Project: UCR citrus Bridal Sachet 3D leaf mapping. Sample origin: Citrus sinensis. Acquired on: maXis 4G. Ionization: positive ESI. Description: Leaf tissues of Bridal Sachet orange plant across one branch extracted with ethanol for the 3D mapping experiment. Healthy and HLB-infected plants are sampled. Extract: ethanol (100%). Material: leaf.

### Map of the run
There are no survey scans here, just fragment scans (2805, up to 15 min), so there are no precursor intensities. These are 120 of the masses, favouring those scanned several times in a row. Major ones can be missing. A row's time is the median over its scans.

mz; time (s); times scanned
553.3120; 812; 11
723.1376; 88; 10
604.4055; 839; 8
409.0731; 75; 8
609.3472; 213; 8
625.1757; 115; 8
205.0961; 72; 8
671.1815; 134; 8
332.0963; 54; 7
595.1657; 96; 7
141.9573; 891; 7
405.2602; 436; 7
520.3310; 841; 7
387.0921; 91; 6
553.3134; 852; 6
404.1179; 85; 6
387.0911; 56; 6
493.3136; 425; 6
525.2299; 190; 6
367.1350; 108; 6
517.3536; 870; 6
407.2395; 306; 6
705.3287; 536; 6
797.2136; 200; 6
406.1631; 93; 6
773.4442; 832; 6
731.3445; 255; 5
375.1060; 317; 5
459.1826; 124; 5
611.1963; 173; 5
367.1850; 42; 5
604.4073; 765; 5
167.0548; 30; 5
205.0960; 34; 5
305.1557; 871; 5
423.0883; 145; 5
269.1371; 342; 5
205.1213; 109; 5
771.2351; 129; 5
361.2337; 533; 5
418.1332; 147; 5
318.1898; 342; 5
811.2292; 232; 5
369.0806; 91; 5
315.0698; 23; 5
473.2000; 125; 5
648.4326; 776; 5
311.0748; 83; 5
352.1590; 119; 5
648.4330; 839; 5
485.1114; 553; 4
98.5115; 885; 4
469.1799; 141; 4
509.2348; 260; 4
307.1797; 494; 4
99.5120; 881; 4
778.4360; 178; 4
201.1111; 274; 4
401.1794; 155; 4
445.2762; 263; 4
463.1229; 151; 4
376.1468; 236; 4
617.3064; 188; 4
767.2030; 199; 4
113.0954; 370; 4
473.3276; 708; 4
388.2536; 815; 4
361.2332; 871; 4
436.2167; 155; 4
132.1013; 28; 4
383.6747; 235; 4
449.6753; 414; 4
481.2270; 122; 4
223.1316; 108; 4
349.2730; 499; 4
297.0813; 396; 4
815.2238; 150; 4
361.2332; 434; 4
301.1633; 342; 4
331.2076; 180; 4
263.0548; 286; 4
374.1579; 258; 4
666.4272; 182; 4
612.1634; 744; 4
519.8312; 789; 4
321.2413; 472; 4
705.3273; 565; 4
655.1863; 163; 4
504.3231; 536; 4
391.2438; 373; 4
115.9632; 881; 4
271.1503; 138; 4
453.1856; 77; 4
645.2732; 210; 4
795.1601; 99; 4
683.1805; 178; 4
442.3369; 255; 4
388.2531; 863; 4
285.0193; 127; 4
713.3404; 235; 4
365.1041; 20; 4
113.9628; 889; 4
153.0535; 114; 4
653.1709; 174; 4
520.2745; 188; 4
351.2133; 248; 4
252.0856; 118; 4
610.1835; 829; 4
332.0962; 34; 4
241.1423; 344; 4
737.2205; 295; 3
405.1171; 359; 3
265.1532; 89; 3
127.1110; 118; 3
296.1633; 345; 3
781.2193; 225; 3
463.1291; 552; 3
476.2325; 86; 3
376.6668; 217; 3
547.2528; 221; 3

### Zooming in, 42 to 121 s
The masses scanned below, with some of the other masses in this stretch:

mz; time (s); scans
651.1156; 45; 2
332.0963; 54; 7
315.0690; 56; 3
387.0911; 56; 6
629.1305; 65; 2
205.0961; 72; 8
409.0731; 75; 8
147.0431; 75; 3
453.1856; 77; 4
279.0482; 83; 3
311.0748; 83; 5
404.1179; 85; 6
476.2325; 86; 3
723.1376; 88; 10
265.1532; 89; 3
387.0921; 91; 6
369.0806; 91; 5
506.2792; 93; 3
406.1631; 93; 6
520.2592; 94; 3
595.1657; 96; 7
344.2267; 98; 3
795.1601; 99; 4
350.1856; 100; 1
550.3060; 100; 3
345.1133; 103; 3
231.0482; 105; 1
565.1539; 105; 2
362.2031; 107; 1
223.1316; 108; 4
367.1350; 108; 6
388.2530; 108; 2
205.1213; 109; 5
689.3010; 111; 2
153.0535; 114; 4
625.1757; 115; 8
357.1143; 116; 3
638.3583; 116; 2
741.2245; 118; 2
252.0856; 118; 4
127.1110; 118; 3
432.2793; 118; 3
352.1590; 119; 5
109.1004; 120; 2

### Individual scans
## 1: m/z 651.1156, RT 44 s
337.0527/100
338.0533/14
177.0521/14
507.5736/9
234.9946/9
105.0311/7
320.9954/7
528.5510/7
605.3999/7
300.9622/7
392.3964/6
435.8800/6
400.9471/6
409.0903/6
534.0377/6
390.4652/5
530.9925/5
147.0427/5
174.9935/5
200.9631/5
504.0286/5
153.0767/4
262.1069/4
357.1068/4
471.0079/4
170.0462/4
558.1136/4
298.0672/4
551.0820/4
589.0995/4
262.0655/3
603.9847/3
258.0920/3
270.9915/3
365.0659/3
Tentative composition C26H28NaO18+. Class: Tannins.
Peak formulas, by exact mass:
105.0311 C5H6NaO+
147.0427 C9H7O2+
177.0521 C8H10NaO3+
200.9631 C4H2NaO8+
357.1068 C21H18NaO4+

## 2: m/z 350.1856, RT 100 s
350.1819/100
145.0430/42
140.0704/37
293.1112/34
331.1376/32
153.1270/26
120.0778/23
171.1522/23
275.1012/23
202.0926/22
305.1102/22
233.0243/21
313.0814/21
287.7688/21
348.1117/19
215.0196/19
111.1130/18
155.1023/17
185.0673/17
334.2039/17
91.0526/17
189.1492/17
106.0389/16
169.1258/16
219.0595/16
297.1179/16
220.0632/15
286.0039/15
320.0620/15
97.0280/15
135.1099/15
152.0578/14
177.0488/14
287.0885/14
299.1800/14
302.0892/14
C21H24N3O2+; most likely C21H23N3O2 as [M+H]+. No structure assigned.

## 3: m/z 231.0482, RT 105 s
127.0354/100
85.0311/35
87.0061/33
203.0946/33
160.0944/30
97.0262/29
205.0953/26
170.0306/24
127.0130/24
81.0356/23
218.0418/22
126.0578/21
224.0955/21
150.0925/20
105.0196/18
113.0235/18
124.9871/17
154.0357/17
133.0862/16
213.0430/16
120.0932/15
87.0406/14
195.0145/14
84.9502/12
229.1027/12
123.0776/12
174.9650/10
Tentative composition C9H11O7+. This spectrum alone may not be enough to confirm it. Some main peaks are unassigned, so the spectrum may be mixed.

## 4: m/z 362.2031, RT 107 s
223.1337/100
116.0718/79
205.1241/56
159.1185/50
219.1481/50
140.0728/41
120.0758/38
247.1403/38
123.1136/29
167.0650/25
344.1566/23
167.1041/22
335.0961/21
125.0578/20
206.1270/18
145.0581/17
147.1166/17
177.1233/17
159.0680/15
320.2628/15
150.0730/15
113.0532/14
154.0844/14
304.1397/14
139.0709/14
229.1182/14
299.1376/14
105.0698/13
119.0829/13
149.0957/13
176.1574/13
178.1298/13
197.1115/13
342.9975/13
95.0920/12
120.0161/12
By mass alone: 147.1166 C11H15+, 105.0698 C8H9+.

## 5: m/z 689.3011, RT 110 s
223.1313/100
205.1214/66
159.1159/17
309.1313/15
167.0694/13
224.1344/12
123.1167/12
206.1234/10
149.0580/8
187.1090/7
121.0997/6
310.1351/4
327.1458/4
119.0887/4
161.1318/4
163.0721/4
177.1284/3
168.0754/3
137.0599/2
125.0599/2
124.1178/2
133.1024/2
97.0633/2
Tentative composition C32H49O16+.
Peak formulas, by exact mass:
121.0997 C9H13+
123.1167 C9H15+
149.0580 C9H9O2+
159.1159 C12H15+
167.0694 C9H11O3+
205.1214 C13H17O2+
223.1313 C13H19O3+
309.1313 C16H21O6+

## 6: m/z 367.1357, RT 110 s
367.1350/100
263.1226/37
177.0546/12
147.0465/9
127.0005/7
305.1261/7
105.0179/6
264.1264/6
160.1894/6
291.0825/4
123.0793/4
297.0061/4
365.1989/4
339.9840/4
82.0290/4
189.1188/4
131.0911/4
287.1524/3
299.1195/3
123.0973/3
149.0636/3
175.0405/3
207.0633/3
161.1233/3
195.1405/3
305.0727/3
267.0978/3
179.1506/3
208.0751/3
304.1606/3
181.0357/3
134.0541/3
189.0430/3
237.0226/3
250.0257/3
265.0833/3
Tentative composition C16H24NaO8+. This scan alone may not settle the call.
Peak formulas, by exact mass:
105.0179 C3H5O4+
123.0793 C8H11O+
127.0005 C3H4NaO4+
177.0546 C10H9O3+
263.1226 C13H20NaO4+ loss of C3H4O4
367.1350 C16H24NaO8+ (precursor)

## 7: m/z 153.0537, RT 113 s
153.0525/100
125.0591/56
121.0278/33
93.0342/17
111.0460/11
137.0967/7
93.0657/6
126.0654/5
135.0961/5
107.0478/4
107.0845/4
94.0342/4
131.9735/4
Likely Vanillin, COc1cc(C=O)ccc1O (C8H8O3, [M+H]+).
Peak formulas, by exact mass:
93.0342 C6H5O+ loss of C2H4O2
107.0478 C7H7O+ loss of CH2O2
121.0278 C7H5O2+ loss of CH4O
125.0591 C7H9O2+ loss of CO
153.0525 C8H9O3+ (precursor)
Structure candidates for C8H8O3 [M+H]+, most likely first:
Vanillin, COc1cc(C=O)ccc1O: 0.89
other: 0.11

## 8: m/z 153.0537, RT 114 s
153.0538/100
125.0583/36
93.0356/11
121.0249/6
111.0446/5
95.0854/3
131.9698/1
Likely Vanillin, COc1cc(C=O)ccc1O (C8H8O3, [M+H]+). This scan alone may not settle the call.
Peak formulas, by exact mass:
111.0446 C6H7O2+ loss of C2H2O
125.0583 C7H9O2+ loss of CO
153.0538 C8H9O3+ (precursor)
Structure candidates for C8H8O3 [M+H]+, most likely first:
Vanillin, COc1cc(C=O)ccc1O: 0.90
other: 0.10

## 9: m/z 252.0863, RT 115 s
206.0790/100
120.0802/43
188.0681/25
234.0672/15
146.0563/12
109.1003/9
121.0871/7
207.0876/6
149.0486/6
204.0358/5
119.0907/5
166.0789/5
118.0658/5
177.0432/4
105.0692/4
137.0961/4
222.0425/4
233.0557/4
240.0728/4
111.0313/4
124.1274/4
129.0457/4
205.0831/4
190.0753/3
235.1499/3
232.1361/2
Likely n-carboxyacetyl-d-phenylalanine, O=C(O)CC(=O)NC(Cc1ccccc1)C(=O)O (C12H13NO5, [M+H]+). Class: Carboxylic acids and derivatives.
Peak formulas, by exact mass:
105.0692 C8H9+ loss of C4H5NO5
118.0658 C8H8N+ loss of C4H6O5
120.0802 C8H10N+ phenylalanine immonium
137.0961 C9H13O+ loss of C3HNO4
188.0681 C11H10NO2+ loss of CH2O2 + H2O
206.0790 C11H12NO3+ loss of CH2O2
Structure candidates for C12H13NO5 [M+H]+, most likely first:
n-carboxyacetyl-d-phenylalanine, O=C(O)CC(=O)NC(Cc1ccccc1)C(=O)O: 0.71
other: 0.29

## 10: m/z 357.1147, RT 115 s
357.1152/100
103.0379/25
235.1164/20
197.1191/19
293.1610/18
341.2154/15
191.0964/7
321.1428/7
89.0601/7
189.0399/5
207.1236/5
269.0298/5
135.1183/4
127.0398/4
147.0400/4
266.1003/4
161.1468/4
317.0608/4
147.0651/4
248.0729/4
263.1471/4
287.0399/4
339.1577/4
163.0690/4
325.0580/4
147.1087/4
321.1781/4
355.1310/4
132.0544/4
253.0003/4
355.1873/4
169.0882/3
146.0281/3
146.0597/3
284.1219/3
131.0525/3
Tentative composition C14H22NaO9+. Another ion of the same compound would help confirm this.

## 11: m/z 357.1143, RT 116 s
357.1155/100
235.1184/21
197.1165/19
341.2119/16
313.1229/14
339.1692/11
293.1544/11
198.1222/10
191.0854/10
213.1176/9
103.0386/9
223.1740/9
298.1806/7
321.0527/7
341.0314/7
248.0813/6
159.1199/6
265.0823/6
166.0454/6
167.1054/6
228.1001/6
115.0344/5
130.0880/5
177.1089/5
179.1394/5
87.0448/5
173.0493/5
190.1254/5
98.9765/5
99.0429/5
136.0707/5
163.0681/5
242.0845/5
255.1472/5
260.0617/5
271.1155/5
Tentative composition C14H22NaO9+. Another ion of the same compound would help confirm this.

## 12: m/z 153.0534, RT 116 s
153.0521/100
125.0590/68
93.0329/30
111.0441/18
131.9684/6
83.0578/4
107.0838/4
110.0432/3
Neutral losses: CO to 125.0590, C2H4O2 to 93.0329. By mass alone: 111.0441 C6H7O2+. Candidate ion formulas, none certain: C8H9O3+, score 0.43.

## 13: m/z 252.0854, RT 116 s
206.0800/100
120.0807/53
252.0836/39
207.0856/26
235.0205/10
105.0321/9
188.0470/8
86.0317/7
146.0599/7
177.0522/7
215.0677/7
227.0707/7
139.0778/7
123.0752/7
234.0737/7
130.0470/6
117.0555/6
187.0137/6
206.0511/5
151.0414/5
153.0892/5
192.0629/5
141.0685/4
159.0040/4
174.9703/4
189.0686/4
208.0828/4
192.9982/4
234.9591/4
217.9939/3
Tentatively n-carboxyacetyl-d-phenylalanine, O=C(O)CC(=O)NC(Cc1ccccc1)C(=O)O (C12H13NO5, [M+H]+).
Peak formulas, by exact mass:
105.0321 C7H5O+ loss of C5H9NO4
120.0807 C8H10N+ loss of C4H4O5
141.0685 C11H9+ loss of CH5NO5
146.0599 C9H8NO+ loss of C3H6O4
153.0892 C9H13O2+ loss of C3HNO3
177.0522 C10H9O3+ loss of C2H5NO2
206.0800 C11H12NO3+ loss of CH2O2
234.0737 C12H12NO4+ loss of H2O
252.0836 C12H14NO5+ (precursor)
Structure candidates for C12H13NO5 [M+H]+, most likely first:
n-carboxyacetyl-d-phenylalanine, O=C(O)CC(=O)NC(Cc1ccccc1)C(=O)O: 0.63
other: 0.37

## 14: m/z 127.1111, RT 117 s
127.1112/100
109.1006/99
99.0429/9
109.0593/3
C8H15O+; most likely C8H14O as [M+H]+. No structure assigned. This scan alone may not settle the call.
Peak formulas, by exact mass:
109.1006 C8H13+ loss of H2O
127.1112 C8H15O+ (precursor)

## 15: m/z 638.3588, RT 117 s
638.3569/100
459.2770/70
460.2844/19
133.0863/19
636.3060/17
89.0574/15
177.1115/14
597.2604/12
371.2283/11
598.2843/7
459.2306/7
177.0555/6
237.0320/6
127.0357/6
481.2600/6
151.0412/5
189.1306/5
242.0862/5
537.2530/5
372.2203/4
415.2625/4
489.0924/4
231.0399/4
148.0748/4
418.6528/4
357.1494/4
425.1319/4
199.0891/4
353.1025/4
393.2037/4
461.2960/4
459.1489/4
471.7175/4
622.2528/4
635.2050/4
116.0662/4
The ion is C26H56NO16+. Class: Organooxygen compounds. This scan alone may not settle the call.
Peak formulas, by exact mass:
133.0863 C6H13O3+
177.1115 C8H17O4+
242.0862 C7H16NO8+
371.2283 C16H35O9+
372.2203 C15H34NO9+
459.2770 C20H43O11+ loss of C6H13NO5
460.2844 C23H42NO8+
638.3569 C26H56NO16+ (precursor)

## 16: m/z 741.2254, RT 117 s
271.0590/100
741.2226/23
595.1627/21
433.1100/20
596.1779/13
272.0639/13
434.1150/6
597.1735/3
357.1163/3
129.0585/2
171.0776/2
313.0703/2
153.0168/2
C33H41O19+; most likely C33H40O19 as [M+H]+. No structure assigned.
Peak formulas, by exact mass:
271.0590 C15H11O5+
433.1100 C21H21O10+
595.1627 C27H31O15+ loss of C6H10O4
741.2226 C33H41O19+ (precursor)

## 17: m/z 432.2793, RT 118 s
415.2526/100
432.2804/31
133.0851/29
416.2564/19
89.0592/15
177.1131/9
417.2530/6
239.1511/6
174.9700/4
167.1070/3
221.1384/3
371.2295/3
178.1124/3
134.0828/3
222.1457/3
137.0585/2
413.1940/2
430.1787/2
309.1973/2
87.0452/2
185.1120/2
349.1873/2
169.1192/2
Likely Nonaethylene glycol, OCCOCCOCCOCCOCCOCCOCCOCCOCCO (C18H38O10, [M+NH4]+). Class: Organooxygen compounds.
Peak formulas, by exact mass:
89.0592 C4H9O2+ (*CCOCCO)
133.0851 C6H13O3+ (*CCOCCOCCO)
415.2526 C18H39O10+ loss of NH3
432.2804 C18H42NO10+ (precursor)
Structure candidates for C18H38O10 [M+NH4]+, most likely first:
Nonaethylene glycol, OCCOCCOCCOCCOCCOCCOCCOCCOCCO: 0.84
other: 0.16

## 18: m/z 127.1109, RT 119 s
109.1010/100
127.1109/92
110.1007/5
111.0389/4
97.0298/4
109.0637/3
C8H15O+; most likely C8H14O as [M+H]+. No structure assigned.
Peak formulas, by exact mass:
109.1010 C8H13+ loss of H2O
127.1109 C8H15O+ (precursor)

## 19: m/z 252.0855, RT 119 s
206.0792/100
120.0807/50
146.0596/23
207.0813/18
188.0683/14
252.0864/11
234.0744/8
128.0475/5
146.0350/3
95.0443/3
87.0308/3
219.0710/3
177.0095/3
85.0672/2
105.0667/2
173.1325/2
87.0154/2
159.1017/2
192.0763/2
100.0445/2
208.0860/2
Likely n-carboxyacetyl-d-phenylalanine, O=C(O)CC(=O)NC(Cc1ccccc1)C(=O)O (C12H13NO5, [M+H]+). Class: Carboxylic acids and derivatives.
Peak formulas, by exact mass:
120.0807 C8H10N+ phenylalanine immonium
128.0475 C9H6N+ loss of C3H8O5
146.0596 C9H8NO+ loss of C3H6O4
188.0683 C11H10NO2+ loss of CH2O2 + H2O
206.0792 C11H12NO3+ loss of CH2O2
234.0744 C12H12NO4+ loss of H2O
252.0864 C12H14NO5+ (precursor)
Structure candidates for C12H13NO5 [M+H]+, most likely first:
n-carboxyacetyl-d-phenylalanine, O=C(O)CC(=O)NC(Cc1ccccc1)C(=O)O: 0.72
other: 0.28

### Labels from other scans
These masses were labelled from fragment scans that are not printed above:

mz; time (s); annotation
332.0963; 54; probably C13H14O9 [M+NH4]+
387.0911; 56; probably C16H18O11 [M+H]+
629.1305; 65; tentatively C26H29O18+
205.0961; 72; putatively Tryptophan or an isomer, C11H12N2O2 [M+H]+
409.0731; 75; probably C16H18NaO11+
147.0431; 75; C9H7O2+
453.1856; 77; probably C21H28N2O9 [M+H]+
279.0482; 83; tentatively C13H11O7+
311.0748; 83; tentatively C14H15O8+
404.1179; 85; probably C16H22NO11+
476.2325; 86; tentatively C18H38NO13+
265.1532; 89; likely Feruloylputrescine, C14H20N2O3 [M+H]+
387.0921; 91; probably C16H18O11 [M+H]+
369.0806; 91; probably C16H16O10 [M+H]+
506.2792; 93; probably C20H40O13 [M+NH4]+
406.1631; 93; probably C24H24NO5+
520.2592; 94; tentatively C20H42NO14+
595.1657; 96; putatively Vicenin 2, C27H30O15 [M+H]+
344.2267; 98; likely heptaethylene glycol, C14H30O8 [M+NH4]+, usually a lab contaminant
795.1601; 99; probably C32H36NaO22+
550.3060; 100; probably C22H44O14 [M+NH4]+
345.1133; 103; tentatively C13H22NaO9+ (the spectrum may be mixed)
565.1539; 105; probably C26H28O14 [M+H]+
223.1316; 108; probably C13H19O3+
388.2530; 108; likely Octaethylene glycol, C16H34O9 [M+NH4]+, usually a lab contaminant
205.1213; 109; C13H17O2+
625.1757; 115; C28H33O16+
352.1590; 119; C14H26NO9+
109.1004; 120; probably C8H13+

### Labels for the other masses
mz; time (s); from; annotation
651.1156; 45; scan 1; tentatively C26H28NaO18+
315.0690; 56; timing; probably [M+H]+ of the molecule that gives 332.0963 (C13H14O9)
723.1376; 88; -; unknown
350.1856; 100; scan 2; probably C21H23N3O2 [M+H]+
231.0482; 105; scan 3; tentatively C9H11O7+ (the spectrum may be mixed)
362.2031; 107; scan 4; unknown
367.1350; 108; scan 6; tentatively C16H24NaO8+
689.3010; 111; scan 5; tentatively C32H49O16+
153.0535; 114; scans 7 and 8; likely Vanillin, C8H8O3 [M+H]+
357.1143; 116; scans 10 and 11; tentatively C14H22NaO9+
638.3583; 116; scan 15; probably C26H56NO16+
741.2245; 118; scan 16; probably C33H40O19 [M+H]+
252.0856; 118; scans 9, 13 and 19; likely n-carboxyacetyl-d-phenylalanine, C12H13NO5 [M+H]+
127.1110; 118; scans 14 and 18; probably C8H14O [M+H]+
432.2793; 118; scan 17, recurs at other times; likely Nonaethylene glycol, C18H38O10 [M+NH4]+, usually a lab contaminant (perhaps background, or a peak's tail)

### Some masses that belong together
- At 54 s, 2 masses probably come from one molecule, C13H14O9: 332.0963 [M+NH4]+ and 315.0690 [M+H]+.